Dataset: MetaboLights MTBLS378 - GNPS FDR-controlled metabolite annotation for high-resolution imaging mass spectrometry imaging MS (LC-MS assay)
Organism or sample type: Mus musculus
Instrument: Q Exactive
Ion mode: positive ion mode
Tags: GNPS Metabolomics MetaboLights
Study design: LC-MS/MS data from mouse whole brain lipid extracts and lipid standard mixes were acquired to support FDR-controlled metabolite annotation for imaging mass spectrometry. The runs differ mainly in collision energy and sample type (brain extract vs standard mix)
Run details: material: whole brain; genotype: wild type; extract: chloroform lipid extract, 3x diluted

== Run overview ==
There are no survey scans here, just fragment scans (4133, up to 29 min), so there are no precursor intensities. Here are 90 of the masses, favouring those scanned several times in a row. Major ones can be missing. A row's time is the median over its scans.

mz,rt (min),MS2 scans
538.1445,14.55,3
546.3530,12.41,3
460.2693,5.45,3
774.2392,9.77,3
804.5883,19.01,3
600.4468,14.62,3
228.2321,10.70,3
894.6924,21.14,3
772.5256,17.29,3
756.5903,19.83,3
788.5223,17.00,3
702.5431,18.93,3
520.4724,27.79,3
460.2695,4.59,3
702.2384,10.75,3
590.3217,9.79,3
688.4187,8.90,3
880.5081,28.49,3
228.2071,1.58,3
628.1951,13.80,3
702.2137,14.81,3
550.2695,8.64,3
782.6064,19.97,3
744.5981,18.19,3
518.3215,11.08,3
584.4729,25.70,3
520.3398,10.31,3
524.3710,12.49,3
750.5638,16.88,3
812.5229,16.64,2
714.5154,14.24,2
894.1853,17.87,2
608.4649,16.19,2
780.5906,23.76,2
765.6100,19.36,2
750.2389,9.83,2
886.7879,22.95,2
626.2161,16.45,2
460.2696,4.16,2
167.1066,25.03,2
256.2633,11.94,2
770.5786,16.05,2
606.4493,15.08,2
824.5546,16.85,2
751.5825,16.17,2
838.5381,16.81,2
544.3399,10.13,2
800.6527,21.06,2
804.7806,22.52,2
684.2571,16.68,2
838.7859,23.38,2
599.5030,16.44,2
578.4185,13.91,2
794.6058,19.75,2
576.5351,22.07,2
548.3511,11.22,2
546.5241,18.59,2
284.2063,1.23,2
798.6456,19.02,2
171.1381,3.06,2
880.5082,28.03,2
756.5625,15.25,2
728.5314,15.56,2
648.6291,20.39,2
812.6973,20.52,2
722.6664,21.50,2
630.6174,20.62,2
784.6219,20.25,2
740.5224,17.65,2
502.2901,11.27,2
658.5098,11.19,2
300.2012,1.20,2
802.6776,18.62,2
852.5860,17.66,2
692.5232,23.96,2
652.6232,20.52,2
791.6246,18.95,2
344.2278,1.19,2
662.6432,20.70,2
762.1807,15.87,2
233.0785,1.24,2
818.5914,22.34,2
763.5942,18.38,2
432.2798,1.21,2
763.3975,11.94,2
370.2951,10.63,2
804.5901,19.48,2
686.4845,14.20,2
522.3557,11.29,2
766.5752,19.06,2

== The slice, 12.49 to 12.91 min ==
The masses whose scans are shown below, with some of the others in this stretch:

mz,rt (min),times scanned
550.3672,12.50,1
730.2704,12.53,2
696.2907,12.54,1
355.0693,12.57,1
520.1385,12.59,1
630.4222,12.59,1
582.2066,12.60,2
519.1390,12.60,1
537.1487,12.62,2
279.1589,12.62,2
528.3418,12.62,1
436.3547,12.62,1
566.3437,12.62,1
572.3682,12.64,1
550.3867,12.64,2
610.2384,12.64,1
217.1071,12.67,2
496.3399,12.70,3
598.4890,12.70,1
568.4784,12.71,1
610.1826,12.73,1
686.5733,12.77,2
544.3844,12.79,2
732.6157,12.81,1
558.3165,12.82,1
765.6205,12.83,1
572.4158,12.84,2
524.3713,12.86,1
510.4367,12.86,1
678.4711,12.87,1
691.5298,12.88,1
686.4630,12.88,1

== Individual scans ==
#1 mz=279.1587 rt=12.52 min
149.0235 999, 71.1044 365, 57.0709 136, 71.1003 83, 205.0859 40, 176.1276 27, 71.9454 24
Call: [M+H]+ of C16H22O4; a weak lead is Dibutyl phthalate, CCCCOC(=O)c1ccccc1C(=O)OCCCC or something close to it.
Peak formulas, by exact mass: 57.0709 = C4H9+; 149.0235 = C8H5O3+ loss of C8H18O

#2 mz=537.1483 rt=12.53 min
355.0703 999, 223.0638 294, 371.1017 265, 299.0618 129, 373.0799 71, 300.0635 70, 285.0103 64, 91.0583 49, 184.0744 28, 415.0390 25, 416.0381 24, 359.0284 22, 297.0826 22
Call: Reads as siloxane background ion.

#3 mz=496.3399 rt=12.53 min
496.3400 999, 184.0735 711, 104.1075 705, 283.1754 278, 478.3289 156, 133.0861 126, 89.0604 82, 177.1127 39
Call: lysophosphatidylcholine; LPC 16:0; C24H50NO7P; [M+H]+. The spectrum gives chain length, not branching or attachment site.
Peak formulas, by exact mass: 104.1075 = C5H14NO+; 478.3289 = C24H49NO6P+ loss of H2O; 496.3400 = precursor

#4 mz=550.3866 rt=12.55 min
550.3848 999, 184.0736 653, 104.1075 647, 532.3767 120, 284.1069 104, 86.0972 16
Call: Fragments are those of a lysophosphatidylcholine. Mass fits LPC 20:1, C28H56NO7P, as [M+H]+. The chain is known only by its carbons and double bonds.
Peak formulas, by exact mass: 104.1075 = C5H14NO+; 532.3767 = C28H55NO6P+ loss of H2O; 550.3848 = precursor

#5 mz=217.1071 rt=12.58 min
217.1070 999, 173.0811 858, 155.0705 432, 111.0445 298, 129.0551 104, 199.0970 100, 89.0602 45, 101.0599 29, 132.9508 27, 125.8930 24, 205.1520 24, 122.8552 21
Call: The ion is C10H17O5+. A better scan would help confirm this.
Peak formulas, by exact mass: 89.0602 = C4H9O2+ loss of C6H8O3; 111.0445 = C6H7O2+ loss of C4H10O3; 129.0551 = C6H9O3+ loss of C4H8O2; 155.0705 = C8H11O3+ loss of C2H6O2; 173.0811 = C8H13O4+ loss of C2H4O; 199.0970 = C10H15O4+ loss of H2O; 217.1070 = precursor

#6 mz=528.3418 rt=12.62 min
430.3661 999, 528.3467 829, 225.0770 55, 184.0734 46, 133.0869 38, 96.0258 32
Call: Losses from the precursor: H3PO4 to 430.3661. Ranked ion formulas (unconfirmed): C26H52NNaO6P+ 0.15.

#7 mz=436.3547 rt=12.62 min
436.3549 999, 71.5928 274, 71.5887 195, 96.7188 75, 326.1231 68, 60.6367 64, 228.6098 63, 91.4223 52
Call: Best ion formula, uncertain: C23H51NO4P+. A better scan would help confirm this.

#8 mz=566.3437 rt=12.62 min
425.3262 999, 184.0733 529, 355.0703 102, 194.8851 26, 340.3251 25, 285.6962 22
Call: Best ion formula, uncertain: C27H53NO9P+. A better scan would help confirm this.
Peak formulas, by exact mass: 425.3262 = C25H45O5+ loss of C2H8NO4P

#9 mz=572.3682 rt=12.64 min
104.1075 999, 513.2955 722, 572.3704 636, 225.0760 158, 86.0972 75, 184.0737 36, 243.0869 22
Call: Appears at about the same time as scan 4, and together they fit one molecule, C28H56NO7P, as [M+H]+ there and [M+Na]+ here. The ion is then C28H56NNaO7P+.
Peak formulas, by exact mass: 86.0972 = C5H12N+; 104.1075 = C5H14NO+; 513.2955 = C25H47NaO7P+ loss of C3H9N; 572.3704 = precursor

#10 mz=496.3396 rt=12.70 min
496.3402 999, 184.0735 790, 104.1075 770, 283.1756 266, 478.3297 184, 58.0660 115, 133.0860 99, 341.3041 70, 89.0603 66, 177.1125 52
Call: lysophosphatidylcholine; LPC 16:0; C24H50NO7P; [M+H]+.
Peak formulas, by exact mass: 58.0660 = C3H8N+; 104.1075 = C5H14NO+; 341.3041 = C21H41O3+ loss of C3H10NO4P; 478.3297 = C24H49NO6P+ loss of H2O; 496.3402 = precursor

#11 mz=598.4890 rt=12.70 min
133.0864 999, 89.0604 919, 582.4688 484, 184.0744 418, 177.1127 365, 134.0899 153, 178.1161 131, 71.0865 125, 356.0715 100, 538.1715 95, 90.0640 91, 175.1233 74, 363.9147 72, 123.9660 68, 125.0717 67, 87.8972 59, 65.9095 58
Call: Small ions: 133.0864 C6H13O3+, 125.0717 C6H9N2O+, 89.0604 C4H9O2+. Often a marker: 133.0864 (polyethylene glycol unit), 89.0604 (polyethylene glycol unit); isomers are possible.

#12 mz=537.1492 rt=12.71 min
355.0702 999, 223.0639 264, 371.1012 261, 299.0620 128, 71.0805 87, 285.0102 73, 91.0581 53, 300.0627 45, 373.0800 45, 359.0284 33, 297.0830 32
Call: Reads as siloxane background ion.

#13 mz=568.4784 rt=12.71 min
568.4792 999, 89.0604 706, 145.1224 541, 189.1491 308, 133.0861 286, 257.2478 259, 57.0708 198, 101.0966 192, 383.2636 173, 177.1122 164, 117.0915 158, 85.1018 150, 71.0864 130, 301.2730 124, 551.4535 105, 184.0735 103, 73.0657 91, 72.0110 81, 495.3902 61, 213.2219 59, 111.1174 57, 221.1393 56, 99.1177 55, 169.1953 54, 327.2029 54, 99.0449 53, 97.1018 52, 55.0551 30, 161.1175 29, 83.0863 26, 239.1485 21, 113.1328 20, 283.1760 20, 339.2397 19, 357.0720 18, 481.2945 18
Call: [M+NH4]+ of C30H62O8; a weak lead is CCCCCCCCCCCCOCCOCCOCCOCCOCCOCCOCCOCCCC or something close to it.
Peak formulas, by exact mass: 55.0551 = C4H7+; 57.0708 = C4H9+; 71.0864 = C5H11+; 73.0657 = C4H9O+; 85.1018 = C6H13+; 97.1018 = C7H13+; 99.0449 = C5H7O2+; 99.1177 = C7H15+; 101.0966 = C6H13O+; 111.1174 = C8H15+; 117.0915 = C6H13O2+; 145.1224 = C8H17O2+; 161.1175 = C8H17O3+; 169.1953 = C12H25+; 189.1491 = C10H21O3+; 213.2219 = C14H29O+; 257.2478 = C16H33O2+; 301.2730 = C18H37O3+; 327.2029 = C14H31O8+; 383.2636 = C18H39O8+ loss of C12H27N; 495.3902 = C26H55O8+ loss of C4H11N; 551.4535 = C30H63O8+ loss of NH3; 568.4792 = precursor

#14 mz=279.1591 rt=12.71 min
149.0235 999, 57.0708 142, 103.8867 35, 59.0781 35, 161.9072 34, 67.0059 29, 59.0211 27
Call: C16H23O4+; most likely C16H22O4 as [M+H]+. No structure assigned.
Peak formulas, by exact mass: 57.0708 = C4H9+; 149.0235 = C8H5O3+ loss of C8H18O

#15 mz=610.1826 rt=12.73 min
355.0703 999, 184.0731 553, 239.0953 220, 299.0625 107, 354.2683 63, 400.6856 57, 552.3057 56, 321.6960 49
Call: Reads as siloxane background ion.

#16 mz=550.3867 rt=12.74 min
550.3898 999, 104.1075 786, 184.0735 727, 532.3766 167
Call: lysophosphatidylcholine; LPC 20:1; C28H56NO7P; [M+H]+. The chain is known only by its carbons and double bonds.
Peak formulas, by exact mass: 104.1075 = C5H14NO+; 532.3766 = C28H55NO6P+ loss of H2O; 550.3898 = precursor

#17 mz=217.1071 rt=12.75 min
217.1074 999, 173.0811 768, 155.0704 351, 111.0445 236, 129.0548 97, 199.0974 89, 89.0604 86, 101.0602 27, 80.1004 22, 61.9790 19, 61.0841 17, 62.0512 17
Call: [M+H]+ of C10H16O5; best candidate, uncertain: Lactone G (AA-DEG), O=C1CCCCC(=O)OCCOCCO1. A better scan would help confirm this.
Possible structures for C10H16O5 [M+H]+ (probability): Lactone G (AA-DEG), O=C1CCCCC(=O)OCCOCCO1: 58%; none of these: 42%
Peak formulas, by exact mass: 89.0604 = C4H9O2+ loss of C6H8O3; 111.0445 = C6H7O2+ loss of C4H10O3; 129.0548 = C6H9O3+ loss of C4H8O2; 155.0704 = C8H11O3+ loss of C2H6O2; 173.0811 = C8H13O4+ loss of C2H4O; 199.0974 = C10H15O4+ loss of H2O; 217.1074 = precursor

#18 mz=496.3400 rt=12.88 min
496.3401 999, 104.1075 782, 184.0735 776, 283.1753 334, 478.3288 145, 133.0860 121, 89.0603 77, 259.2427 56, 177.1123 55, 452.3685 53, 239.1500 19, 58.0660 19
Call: lysophosphatidylcholine; LPC 16:0; C24H50NO7P; [M+H]+.
Peak formulas, by exact mass: 104.1075 = C5H14NO+; 259.2427 = C19H31+; 478.3288 = C24H49NO6P+ loss of H2O; 496.3401 = precursor

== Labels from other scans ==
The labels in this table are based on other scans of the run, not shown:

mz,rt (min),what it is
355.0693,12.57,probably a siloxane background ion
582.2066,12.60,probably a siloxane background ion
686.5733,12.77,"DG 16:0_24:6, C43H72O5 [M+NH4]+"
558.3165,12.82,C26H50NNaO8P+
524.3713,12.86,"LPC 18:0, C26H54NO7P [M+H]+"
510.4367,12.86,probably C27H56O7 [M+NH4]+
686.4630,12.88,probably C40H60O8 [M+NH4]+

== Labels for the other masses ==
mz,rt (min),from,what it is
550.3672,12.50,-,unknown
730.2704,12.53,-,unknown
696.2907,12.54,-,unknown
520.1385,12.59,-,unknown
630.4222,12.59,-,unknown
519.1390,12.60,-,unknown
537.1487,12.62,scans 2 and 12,probably a siloxane background ion
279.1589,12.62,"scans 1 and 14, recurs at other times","tentatively Dibutyl phthalate or an isomer, C16H22O4 [M+H]+, usually a lab contaminant (perhaps background, or a peak's tail)"
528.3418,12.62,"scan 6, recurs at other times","unknown (perhaps background, or a peak's tail)"
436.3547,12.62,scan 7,tentatively C23H51NO4P+
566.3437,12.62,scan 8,tentatively C27H53NO9P+
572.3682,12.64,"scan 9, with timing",probably [M+Na]+ of the molecule that gives 550.3867 (LPC 20:1)
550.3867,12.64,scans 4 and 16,"LPC 20:1, C28H56NO7P [M+H]+"
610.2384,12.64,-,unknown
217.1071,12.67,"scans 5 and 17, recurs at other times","tentatively Lactone G (AA-DEG), C10H16O5 [M+H]+, usually a lab contaminant (perhaps background, or a peak's tail)"
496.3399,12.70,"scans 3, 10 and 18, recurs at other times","LPC 16:0, C24H50NO7P [M+H]+ (perhaps background, or a peak's tail)"
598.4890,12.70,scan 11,unknown
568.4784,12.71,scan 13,"tentatively CCCCCCCCCCCCOCCOCCOCCOCCOCCOCCOCCOCCCC or an isomer, C30H62O8 [M+NH4]+, usually a lab contaminant"
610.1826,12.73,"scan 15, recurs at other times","probably a siloxane background ion (perhaps background, or a peak's tail)"
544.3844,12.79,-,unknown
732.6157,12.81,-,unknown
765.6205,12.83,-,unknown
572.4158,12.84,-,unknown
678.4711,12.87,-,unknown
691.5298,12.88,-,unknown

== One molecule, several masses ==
- At 12.64 min, 2 masses probably come from one molecule, LPC 20:1 (C28H56NO7P): 550.3867 [M+H]+ and 572.3682 [M+Na]+.